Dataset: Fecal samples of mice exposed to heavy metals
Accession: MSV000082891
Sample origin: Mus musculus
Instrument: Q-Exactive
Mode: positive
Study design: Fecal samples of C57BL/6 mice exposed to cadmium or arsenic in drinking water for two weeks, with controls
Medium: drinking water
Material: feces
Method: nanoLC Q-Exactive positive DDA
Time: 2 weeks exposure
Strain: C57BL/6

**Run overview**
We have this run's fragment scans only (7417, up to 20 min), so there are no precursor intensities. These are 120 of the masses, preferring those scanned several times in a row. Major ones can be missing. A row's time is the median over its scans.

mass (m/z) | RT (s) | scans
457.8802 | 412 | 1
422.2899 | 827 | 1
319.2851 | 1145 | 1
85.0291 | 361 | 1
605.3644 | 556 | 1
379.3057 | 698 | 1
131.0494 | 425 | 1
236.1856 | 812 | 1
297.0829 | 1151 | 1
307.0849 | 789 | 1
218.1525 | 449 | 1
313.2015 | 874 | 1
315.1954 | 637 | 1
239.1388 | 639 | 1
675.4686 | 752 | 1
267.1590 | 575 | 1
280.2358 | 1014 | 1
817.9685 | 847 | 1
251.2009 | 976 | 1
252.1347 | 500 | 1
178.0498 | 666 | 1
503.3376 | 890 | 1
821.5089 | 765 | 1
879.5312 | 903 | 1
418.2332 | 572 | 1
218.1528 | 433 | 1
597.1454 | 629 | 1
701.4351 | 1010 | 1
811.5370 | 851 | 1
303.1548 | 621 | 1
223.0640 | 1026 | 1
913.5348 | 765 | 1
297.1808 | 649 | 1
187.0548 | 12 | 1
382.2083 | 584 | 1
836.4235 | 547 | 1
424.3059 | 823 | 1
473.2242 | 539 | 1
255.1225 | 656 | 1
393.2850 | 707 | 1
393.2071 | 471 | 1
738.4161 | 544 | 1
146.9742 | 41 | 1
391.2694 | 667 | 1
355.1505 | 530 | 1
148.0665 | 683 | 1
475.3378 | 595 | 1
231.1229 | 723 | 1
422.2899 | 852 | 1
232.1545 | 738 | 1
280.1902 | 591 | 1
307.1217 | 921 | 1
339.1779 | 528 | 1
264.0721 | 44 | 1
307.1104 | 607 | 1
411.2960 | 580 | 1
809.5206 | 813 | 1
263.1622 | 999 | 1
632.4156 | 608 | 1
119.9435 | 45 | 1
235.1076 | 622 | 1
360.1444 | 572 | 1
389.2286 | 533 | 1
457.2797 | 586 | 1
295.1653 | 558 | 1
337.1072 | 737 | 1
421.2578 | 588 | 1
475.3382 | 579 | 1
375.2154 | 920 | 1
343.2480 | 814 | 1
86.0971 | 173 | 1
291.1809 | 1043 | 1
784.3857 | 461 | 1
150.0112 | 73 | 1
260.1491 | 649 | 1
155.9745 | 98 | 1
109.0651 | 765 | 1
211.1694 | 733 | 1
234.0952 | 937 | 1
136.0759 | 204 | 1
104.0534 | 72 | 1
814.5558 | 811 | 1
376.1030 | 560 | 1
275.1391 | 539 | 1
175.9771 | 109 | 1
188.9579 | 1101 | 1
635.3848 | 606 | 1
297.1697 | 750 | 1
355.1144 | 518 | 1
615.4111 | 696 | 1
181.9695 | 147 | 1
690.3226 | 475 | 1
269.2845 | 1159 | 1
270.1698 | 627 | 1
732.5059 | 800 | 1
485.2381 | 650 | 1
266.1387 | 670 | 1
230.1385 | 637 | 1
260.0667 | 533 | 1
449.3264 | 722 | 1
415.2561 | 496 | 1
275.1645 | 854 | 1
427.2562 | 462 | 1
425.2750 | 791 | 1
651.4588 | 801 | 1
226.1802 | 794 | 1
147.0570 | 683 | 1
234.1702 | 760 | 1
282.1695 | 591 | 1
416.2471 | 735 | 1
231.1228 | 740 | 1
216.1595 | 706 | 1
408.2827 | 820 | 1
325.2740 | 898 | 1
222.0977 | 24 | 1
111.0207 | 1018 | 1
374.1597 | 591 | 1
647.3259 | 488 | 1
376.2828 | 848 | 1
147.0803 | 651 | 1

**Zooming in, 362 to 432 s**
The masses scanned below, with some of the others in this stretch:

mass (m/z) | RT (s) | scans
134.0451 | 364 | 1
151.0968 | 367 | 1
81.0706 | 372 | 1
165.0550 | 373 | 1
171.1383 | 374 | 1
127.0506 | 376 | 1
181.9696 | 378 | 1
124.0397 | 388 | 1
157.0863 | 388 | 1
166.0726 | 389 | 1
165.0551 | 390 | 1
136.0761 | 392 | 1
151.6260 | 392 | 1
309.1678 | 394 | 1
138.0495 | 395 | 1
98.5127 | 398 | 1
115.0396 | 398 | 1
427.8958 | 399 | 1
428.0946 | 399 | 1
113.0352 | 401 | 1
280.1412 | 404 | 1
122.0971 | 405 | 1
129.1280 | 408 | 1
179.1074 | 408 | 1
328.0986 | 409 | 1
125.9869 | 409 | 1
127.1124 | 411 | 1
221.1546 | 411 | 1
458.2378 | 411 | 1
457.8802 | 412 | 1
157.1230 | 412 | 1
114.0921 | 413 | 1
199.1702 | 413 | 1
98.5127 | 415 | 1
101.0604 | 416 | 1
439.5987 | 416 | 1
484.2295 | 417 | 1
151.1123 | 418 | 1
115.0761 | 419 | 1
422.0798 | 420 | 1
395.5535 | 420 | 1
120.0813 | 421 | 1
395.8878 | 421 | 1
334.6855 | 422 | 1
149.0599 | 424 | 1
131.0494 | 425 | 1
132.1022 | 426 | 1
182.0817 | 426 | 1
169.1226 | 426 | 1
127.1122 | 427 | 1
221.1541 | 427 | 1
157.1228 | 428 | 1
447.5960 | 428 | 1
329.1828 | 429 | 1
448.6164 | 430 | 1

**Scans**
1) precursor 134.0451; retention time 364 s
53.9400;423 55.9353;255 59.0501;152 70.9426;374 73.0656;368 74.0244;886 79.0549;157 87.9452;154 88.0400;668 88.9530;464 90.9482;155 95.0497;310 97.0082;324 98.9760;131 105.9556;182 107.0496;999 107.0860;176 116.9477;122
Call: The ion is C4H8NO4+. Some main peaks are unassigned, so the spectrum may be mixed.

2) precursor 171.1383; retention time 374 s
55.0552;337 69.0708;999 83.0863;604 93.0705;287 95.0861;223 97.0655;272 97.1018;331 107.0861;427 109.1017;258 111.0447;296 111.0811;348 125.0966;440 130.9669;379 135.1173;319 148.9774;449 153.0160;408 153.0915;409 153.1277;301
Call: Ion C10H19O2+, likely [M+H]+ of C10H18O2; structure open.
Peak assignments: 55.0552 = C4H7+ | 69.0708 = C5H9+ | 83.0863 = C6H11+ loss of C4H8O2 | 93.0705 = C7H9+ | 95.0861 = C7H11+ loss of C3H8O2 | 97.0655 = C6H9O+ loss of C4H10O | 97.1018 = C7H13+ loss of C3H6O2 | 107.0861 = C8H11+ | 109.1017 = C8H13+ loss of C2H6O2 | 111.0811 = C7H11O+ loss of C3H8O | 125.0966 = C8H13O+ loss of C2H6O | 135.1173 = C10H15+ loss of 2 H2O | 153.1277 = C10H17O+ loss of H2O

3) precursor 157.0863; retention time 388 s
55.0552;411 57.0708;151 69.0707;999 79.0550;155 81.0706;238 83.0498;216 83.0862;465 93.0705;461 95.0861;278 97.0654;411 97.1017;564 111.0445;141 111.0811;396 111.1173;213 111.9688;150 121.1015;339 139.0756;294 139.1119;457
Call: Ion C8H13O3+, likely [M+H]+ of C8H12O3; structure open.
Peak assignments: 55.0552 = C4H7+ | 57.0708 = C4H9+ | 69.0707 = C5H9+ loss of C3H4O3 | 79.0550 = C6H7+ loss of C2H6O3 | 81.0706 = C6H9+ loss of C2H4O3 | 83.0498 = C5H7O+ loss of C3H6O2 | 83.0862 = C6H11+ loss of C2H2O3 | 93.0705 = C7H9+ loss of CH2O2 + H2O | 95.0861 = C7H11+ loss of CH2O3 | 97.0654 = C6H9O+ loss of C2H4O2 | 111.0445 = C6H7O2+ loss of C2H6O | 111.0811 = C7H11O+ loss of CH2O2 | 139.0756 = C8H11O2+ loss of H2O

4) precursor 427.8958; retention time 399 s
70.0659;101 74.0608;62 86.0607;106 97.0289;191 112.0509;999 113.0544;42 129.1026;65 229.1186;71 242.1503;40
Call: Fragments with one fitting formula: 86.0607 C4H8NO+, 74.0608 C3H8NO+, 70.0659 C4H8N+. No formula scored well. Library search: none.

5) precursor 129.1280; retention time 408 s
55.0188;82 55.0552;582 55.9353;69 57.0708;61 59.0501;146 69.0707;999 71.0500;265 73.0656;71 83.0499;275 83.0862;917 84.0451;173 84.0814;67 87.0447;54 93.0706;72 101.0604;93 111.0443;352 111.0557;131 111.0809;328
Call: Ion C8H17O+, likely [M+H]+ of C8H16O; structure open.
Ranked candidates for C8H16O [M+H]+: 1-Octen-3-ol, C=CC(O)CCCCC: 0.11 | 3,4-dimethylhexanal, CCC(C)C(C)CC=O: 0.03 | not listed: 0.86
Peak assignments: 55.0552 = C4H7+ loss of C4H10O | 57.0708 = C4H9+ loss of C4H8O | 59.0501 = C3H7O+ loss of C5H10 | 69.0707 = C5H9+ loss of C3H8O | 71.0500 = C4H7O+ loss of C4H10 | 73.0656 = C4H9O+ loss of C4H8 | 83.0862 = C6H11+ loss of C2H6O

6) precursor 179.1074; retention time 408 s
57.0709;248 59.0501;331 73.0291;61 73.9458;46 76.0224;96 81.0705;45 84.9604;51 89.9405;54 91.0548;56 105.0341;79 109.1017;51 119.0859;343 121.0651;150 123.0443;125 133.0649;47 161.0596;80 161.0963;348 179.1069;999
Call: The ion is C11H15O2+.
Peak assignments: 57.0709 = C4H9+ | 59.0501 = C3H7O+ | 73.0291 = C3H5O2+ | 81.0705 = C6H9+ loss of C5H6O2 | 91.0548 = C7H7+ loss of C4H8O2 | 105.0341 = C7H5O+ loss of C4H10O | 109.1017 = C8H13+ loss of C3H2O2 | 119.0859 = C9H11+ loss of C2H4O2 | 121.0651 = C8H9O+ loss of C3H6O | 123.0443 = C7H7O2+ loss of C4H8 | 133.0649 = C9H9O+ loss of C2H6O | 161.0963 = C11H13O+ loss of H2O | 179.1069 = C11H15O2+ precursor

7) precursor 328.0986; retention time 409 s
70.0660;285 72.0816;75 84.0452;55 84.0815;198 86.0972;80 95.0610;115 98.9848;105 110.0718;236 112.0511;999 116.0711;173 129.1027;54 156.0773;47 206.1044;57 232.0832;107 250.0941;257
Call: Fragments with one fitting formula: 116.0711 C5H10NO2+, 95.0610 C5H7N2+, 86.0972 C5H12N+, 84.0815 C5H10N+, 84.0452 C4H6NO+, 72.0816 C4H10N+, 70.0660 C4H8N+. No formula scored well. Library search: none.

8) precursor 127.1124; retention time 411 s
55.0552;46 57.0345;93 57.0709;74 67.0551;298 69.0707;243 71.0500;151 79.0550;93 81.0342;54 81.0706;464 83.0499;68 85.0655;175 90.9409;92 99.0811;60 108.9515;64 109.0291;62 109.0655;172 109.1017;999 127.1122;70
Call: The ion is C8H15O+.
Peak assignments: 55.0552 = C4H7+ loss of C4H8O | 57.0345 = C3H5O+ loss of C5H10 | 57.0709 = C4H9+ loss of C4H6O | 67.0551 = C5H7+ loss of C3H8O | 69.0707 = C5H9+ loss of C3H6O | 71.0500 = C4H7O+ loss of C4H8 | 79.0550 = C6H7+ | 81.0706 = C6H9+ loss of C2H6O | 83.0499 = C5H7O+ loss of C3H8 | 85.0655 = C5H9O+ loss of C3H6 | 99.0811 = C6H11O+ loss of C2H4 | 109.1017 = C8H13+ loss of H2O | 127.1122 = C8H15O+ precursor

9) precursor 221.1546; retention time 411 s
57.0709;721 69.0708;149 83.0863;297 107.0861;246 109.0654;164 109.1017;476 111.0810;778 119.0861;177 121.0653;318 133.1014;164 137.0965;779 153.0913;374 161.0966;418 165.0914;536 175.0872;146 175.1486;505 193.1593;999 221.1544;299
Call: Precursor ion composition C14H21O2+; no structure assigned.
Peak assignments: 57.0709 = C4H9+ | 69.0708 = C5H9+ | 83.0863 = C6H11+ | 107.0861 = C8H11+ | 109.0654 = C7H9O+ | 109.1017 = C8H13+ | 111.0810 = C7H11O+ | 119.0861 = C9H11+ | 121.0653 = C8H9O+ | 133.1014 = C10H13+ loss of C4H8O2 | 137.0965 = C9H13O+ loss of C5H8O | 153.0913 = C9H13O2+ loss of C5H8 | 161.0966 = C11H13O+ loss of C3H8O | 165.0914 = C10H13O2+ loss of C4H8 | 175.1486 = C13H19+ loss of CH2O2 | 193.1593 = C13H21O+ loss of CO | 221.1544 = C14H21O2+ precursor

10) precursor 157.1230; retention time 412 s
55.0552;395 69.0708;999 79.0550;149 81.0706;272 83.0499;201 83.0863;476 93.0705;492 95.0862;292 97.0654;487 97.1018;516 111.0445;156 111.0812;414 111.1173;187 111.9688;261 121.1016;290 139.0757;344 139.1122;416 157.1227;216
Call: Ion C9H17O2+, likely [M+H]+ of C9H16O2; structure open.
Peak assignments: 55.0552 = C4H7+ | 69.0708 = C5H9+ loss of C4H8O2 | 79.0550 = C6H7+ | 81.0706 = C6H9+ loss of C3H8O2 | 83.0499 = C5H7O+ loss of C4H10O | 83.0863 = C6H11+ loss of C3H6O2 | 93.0705 = C7H9+ | 95.0862 = C7H11+ loss of C2H6O2 | 97.0654 = C6H9O+ loss of C3H8O | 97.1018 = C7H13+ loss of C2H4O2 | 111.0812 = C7H11O+ loss of C2H6O | 111.1173 = C8H15+ loss of CH2O2 | 121.1016 = C9H13+ loss of 2 H2O | 139.1122 = C9H15O+ loss of H2O | 157.1227 = C9H17O2+ precursor

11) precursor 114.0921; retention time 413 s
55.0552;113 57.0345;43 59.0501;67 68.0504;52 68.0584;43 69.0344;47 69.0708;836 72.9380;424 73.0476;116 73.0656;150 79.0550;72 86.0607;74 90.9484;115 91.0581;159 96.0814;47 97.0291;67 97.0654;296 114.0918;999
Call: The ion is C6H12NO+.
Peak assignments: 55.0552 = C4H7+ loss of C2H5NO | 57.0345 = C3H5O+ loss of C3H7N | 59.0501 = C3H7O+ loss of C3H5N | 68.0504 = C4H6N+ loss of C2H6O | 69.0344 = C4H5O+ loss of C2H7N | 69.0708 = C5H9+ loss of CH3NO | 73.0656 = C4H9O+ loss of C2H3N | 79.0550 = C6H7+ loss of H2O + NH3 | 86.0607 = C4H8NO+ loss of C2H4 | 96.0814 = C6H10N+ loss of H2O | 97.0654 = C6H9O+ loss of NH3 | 114.0918 = C6H12NO+ precursor

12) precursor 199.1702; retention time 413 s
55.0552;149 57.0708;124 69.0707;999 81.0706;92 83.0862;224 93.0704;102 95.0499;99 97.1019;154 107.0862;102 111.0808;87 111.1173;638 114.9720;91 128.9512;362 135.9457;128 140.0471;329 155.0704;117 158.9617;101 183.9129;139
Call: The ion is C12H23O2+.
Peak assignments: 55.0552 = C4H7+ | 57.0708 = C4H9+ | 69.0707 = C5H9+ | 81.0706 = C6H9+ | 83.0862 = C6H11+ | 93.0704 = C7H9+ | 95.0499 = C6H7O+ | 97.1019 = C7H13+ | 107.0862 = C8H11+ | 111.0808 = C7H11O+ loss of C5H12O | 111.1173 = C8H15+ loss of C4H8O2

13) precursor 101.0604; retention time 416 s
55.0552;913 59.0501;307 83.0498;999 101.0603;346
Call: The ion is C5H9O2+. Class: Lactones. Possibly formed in the source.
Peak assignments: 55.0552 = C4H7+ loss of CH2O2 | 59.0501 = C3H7O+ loss of C2H2O | 83.0498 = C5H7O+ loss of H2O | 101.0603 = C5H9O2+ precursor

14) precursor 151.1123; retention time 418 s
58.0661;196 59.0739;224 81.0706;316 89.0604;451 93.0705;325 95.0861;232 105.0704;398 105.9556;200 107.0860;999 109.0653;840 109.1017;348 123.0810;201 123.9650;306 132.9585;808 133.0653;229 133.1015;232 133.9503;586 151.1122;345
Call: The ion is C10H15O+.
Peak assignments: 81.0706 = C6H9+ loss of C4H6O | 93.0705 = C7H9+ loss of C3H6O | 95.0861 = C7H11+ loss of C3H4O | 105.0704 = C8H9+ loss of C2H6O | 107.0860 = C8H11+ loss of C2H4O | 109.0653 = C7H9O+ loss of C3H6 | 109.1017 = C8H13+ loss of C2H2O | 123.0810 = C8H11O+ loss of C2H4 | 133.1015 = C10H13+ loss of H2O | 151.1122 = C10H15O+ precursor

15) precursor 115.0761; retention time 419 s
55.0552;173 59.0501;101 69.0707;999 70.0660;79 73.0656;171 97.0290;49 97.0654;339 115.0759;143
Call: The ion is C6H11O2+. Class: Lactones.
Peak assignments: 55.0552 = C4H7+ loss of C2H4O2 | 59.0501 = C3H7O+ loss of C3H4O | 69.0707 = C5H9+ loss of CH2O2 | 73.0656 = C4H9O+ loss of C2H2O | 97.0654 = C6H9O+ loss of H2O | 115.0759 = C6H11O2+ precursor

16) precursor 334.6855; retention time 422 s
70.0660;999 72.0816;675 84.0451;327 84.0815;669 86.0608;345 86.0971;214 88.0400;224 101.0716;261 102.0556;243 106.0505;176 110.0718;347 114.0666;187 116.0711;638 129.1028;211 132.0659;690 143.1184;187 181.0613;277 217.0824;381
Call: Fragments with one fitting formula: 132.0659 C5H10NO3+, 116.0711 C5H10NO2+, 106.0505 C3H8NO3+, 102.0556 C4H8NO2+, 101.0716 C4H9N2O+, 88.0400 C3H6NO2+, 86.0971 C5H12N+, 86.0608 C4H8NO+, 84.0815 C5H10N+, 84.0451 C4H6NO+, 72.0816 C4H10N+, 70.0660 C4H8N+. No formula scored well. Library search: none.

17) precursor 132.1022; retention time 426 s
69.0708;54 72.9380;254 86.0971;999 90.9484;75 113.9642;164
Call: Ion C6H14NO2+, likely [M+H]+ of C6H13NO2; structure open. Class: Carboxylic acids and derivatives.
Ranked candidates for C6H13NO2 [M+H]+: Leucine, CC(C)CC(N)C(=O)O: 0.25 | Isoleucine, CCC(C)C(N)C(=O)O: 0.11 | Norleucine, CCCCC(N)C(=O)O: 0.03 | not listed: 0.61
Peak assignments: 69.0708 = C5H9+ loss of CH5NO2 | 86.0971 = C5H12N+ loss of CH2O2

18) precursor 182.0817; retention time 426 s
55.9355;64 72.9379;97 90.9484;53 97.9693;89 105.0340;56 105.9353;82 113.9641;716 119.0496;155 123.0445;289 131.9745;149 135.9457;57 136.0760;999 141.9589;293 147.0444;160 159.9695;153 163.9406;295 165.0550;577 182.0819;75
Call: Tyrosine, NC(Cc1ccc(O)cc1)C(=O)O; C9H11NO3, [M+H]+. No standard was run. Class: Carboxylic acids and derivatives.
Ranked candidates for C9H11NO3 [M+H]+: Tyrosine, NC(Cc1ccc(O)cc1)C(=O)O: 0.92 | not listed: 0.08
Peak assignments: 105.0340 = C7H5O+ loss of C2H7NO2 | 119.0496 = C8H7O+ loss of CH5NO2 | 123.0445 = C7H7O2+ loss of C2H5NO | 136.0760 = C8H10NO+ tyrosine immonium | 147.0444 = C9H7O2+ loss of H2O + NH3 | 165.0550 = C9H9O3+ loss of NH3 | 182.0819 = C9H12NO3+ precursor

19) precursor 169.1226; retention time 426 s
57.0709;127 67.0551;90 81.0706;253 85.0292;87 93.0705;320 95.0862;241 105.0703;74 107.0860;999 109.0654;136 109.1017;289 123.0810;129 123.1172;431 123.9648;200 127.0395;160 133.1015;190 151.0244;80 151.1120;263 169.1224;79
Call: Ion C10H17O2+, likely [M+H]+ of C10H16O2; structure open.
Peak assignments: 57.0709 = C4H9+ | 67.0551 = C5H7+ | 81.0706 = C6H9+ loss of C4H8O2 | 85.0292 = C4H5O2+ loss of C6H12 | 93.0705 = C7H9+ loss of C3H8O2 | 95.0862 = C7H11+ loss of C3H6O2 | 105.0703 = C8H9+ | 107.0860 = C8H11+ loss of C2H6O2 | 109.0654 = C7H9O+ loss of C3H8O | 109.1017 = C8H13+ loss of C2H4O2 | 123.0810 = C8H11O+ loss of C2H6O | 123.1172 = C9H15+ loss of CH2O2 | 133.1015 = C10H13+ loss of 2 H2O | 151.1120 = C10H15O+ loss of H2O | 169.1224 = C10H17O2+ precursor

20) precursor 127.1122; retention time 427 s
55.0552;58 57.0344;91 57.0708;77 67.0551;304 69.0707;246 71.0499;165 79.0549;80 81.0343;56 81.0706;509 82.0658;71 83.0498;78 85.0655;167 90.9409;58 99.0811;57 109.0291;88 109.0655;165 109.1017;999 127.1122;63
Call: The ion is C8H15O+.
Peak assignments: 55.0552 = C4H7+ loss of C4H8O | 57.0344 = C3H5O+ loss of C5H10 | 57.0708 = C4H9+ loss of C4H6O | 67.0551 = C5H7+ loss of C3H8O | 69.0707 = C5H9+ loss of C3H6O | 71.0499 = C4H7O+ loss of C4H8 | 79.0549 = C6H7+ | 81.0706 = C6H9+ loss of C2H6O | 83.0498 = C5H7O+ loss of C3H8 | 85.0655 = C5H9O+ loss of C3H6 | 99.0811 = C6H11O+ loss of C2H4 | 109.1017 = C8H13+ loss of H2O | 127.1122 = C8H15O+ precursor

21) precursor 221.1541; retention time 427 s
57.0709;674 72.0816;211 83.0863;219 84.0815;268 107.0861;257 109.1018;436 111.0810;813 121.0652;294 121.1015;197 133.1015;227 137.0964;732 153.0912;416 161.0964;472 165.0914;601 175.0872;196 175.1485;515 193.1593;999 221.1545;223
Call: Formula only (level 4): ion C14H21O2+; adduct uncertain.
Peak assignments: 57.0709 = C4H9+ | 83.0863 = C6H11+ | 107.0861 = C8H11+ | 109.1018 = C8H13+ | 111.0810 = C7H11O+ | 121.0652 = C8H9O+ | 121.1015 = C9H13+ | 133.1015 = C10H13+ loss of C4H8O2 | 137.0964 = C9H13O+ loss of C5H8O | 153.0912 = C9H13O2+ loss of C5H8 | 161.0964 = C11H13O+ loss of C3H8O | 165.0914 = C10H13O2+ loss of C4H8 | 175.1485 = C13H19+ loss of CH2O2 | 193.1593 = C13H21O+ loss of CO | 221.1545 = C14H21O2+ precursor

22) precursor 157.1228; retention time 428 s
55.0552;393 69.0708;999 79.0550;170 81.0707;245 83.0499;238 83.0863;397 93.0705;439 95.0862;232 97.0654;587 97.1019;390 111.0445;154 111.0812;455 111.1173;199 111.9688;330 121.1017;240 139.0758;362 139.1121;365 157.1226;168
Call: Ion C9H17O2+, likely [M+H]+ of C9H16O2; structure open.
Peak assignments: 55.0552 = C4H7+ | 69.0708 = C5H9+ loss of C4H8O2 | 79.0550 = C6H7+ | 81.0707 = C6H9+ loss of C3H8O2 | 83.0499 = C5H7O+ loss of C4H10O | 83.0863 = C6H11+ loss of C3H6O2 | 93.0705 = C7H9+ | 95.0862 = C7H11+ loss of C2H6O2 | 97.0654 = C6H9O+ loss of C3H8O | 97.1019 = C7H13+ loss of C2H4O2 | 111.0812 = C7H11O+ loss of C2H6O | 111.1173 = C8H15+ loss of CH2O2 | 121.1017 = C9H13+ loss of 2 H2O | 139.1121 = C9H15O+ loss of H2O | 157.1226 = C9H17O2+ precursor

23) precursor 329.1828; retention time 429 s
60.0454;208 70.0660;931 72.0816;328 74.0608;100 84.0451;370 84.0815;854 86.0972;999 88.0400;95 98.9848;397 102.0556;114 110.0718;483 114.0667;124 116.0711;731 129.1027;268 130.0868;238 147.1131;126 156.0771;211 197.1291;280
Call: Tentative composition C14H25N4O5+.
Peak assignments: 60.0454 = C2H6NO+ | 70.0660 = C4H8N+ | 72.0816 = C4H10N+ | 74.0608 = C3H8NO+ | 84.0451 = C4H6NO+ | 84.0815 = C5H10N+ | 86.0972 = C5H12N+ | 88.0400 = C3H6NO2+ | 102.0556 = C4H8NO2+ | 110.0718 = C5H8N3+ | 114.0667 = C4H8N3O+ | 116.0711 = C5H10NO2+ | 129.1027 = C6H13N2O+ | 130.0868 = C6H12NO2+ | 147.1131 = C6H15N2O2+ | 156.0771 = C6H10N3O2+ | 197.1291 = C10H17N2O2+

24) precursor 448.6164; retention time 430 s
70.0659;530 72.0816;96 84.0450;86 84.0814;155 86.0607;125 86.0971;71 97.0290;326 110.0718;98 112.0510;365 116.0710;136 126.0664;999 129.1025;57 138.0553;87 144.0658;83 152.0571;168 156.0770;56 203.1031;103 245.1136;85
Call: Fragments with one fitting formula: 156.0770 C6H10N3O2+, 144.0658 C6H10NO3+, 126.0664 C5H8N3O+, 116.0710 C5H10NO2+, 86.0971 C5H12N+, 86.0607 C4H8NO+, 84.0814 C5H10N+, 84.0450 C4H6NO+, 72.0816 C4H10N+, 70.0659 C4H8N+. No formula scored well. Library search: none.

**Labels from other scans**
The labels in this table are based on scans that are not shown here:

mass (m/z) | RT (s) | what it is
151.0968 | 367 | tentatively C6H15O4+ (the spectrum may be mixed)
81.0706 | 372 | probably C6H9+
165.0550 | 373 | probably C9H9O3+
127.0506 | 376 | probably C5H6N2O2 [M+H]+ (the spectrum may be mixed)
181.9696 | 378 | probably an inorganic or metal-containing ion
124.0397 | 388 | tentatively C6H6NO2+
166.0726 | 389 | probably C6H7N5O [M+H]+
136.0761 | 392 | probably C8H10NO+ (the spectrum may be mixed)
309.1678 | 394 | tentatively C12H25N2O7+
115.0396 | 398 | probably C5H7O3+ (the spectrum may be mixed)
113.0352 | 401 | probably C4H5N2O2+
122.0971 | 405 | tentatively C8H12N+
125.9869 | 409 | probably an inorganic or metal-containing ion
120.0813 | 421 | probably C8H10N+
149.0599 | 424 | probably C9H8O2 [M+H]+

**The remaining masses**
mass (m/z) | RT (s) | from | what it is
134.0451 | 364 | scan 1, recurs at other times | probably C4H8NO4+ (the spectrum may be mixed) (perhaps background, or a peak's tail)
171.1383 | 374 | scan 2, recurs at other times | probably C10H18O2 [M+H]+ (perhaps background, or a peak's tail)
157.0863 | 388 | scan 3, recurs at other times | probably C8H12O3 [M+H]+ (perhaps background, or a peak's tail)
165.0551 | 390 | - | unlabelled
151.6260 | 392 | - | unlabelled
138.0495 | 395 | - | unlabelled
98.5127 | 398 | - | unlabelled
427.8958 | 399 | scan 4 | unlabelled
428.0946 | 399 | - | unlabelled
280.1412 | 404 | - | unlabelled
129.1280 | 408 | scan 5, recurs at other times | probably C8H16O [M+H]+ (perhaps background, or a peak's tail)
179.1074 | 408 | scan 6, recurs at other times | C11H15O2+ (perhaps background, or a peak's tail)
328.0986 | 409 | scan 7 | unlabelled
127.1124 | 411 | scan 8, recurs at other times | C8H15O+ (perhaps background, or a peak's tail)
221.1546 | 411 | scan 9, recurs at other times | C14H21O2+ (perhaps background, or a peak's tail)
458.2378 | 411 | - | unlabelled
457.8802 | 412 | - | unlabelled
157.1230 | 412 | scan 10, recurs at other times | probably C9H16O2 [M+H]+ (perhaps background, or a peak's tail)
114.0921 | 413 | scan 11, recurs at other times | C6H12NO+ (perhaps background, or a peak's tail)
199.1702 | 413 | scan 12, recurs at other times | C12H23O2+ (perhaps background, or a peak's tail)
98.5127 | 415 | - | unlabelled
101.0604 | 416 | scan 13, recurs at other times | C5H9O2+ (perhaps background, or a peak's tail)
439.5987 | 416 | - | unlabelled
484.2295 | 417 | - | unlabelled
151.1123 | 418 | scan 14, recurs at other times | C10H15O+ (perhaps background, or a peak's tail)
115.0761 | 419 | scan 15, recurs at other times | C6H11O2+ (perhaps background, or a peak's tail)
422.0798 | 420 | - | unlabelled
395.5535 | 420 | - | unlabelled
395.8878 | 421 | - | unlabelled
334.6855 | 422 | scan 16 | unlabelled
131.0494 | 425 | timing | probably [M+H-H2O]+ of the molecule that gives 149.0599 (C9H8O2)
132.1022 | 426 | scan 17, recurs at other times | probably C6H13NO2 [M+H]+ (perhaps background, or a peak's tail)
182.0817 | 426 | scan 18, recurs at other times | Tyrosine, C9H11NO3 [M+H]+ (perhaps background, or a peak's tail)
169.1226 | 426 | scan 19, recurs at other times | probably C10H16O2 [M+H]+ (perhaps background, or a peak's tail)
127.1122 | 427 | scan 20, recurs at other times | C8H15O+ (perhaps background, or a peak's tail)
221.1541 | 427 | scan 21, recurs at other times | C14H21O2+ (perhaps background, or a peak's tail)
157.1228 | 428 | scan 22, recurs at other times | probably C9H16O2 [M+H]+ (perhaps background, or a peak's tail)
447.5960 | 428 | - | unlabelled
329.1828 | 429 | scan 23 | tentatively C14H25N4O5+
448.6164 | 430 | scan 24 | unlabelled

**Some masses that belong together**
- At 424 s, 2 masses probably come from one molecule, C9H8O2: 149.0599 [M+H]+ and 131.0494 [M+H-H2O]+.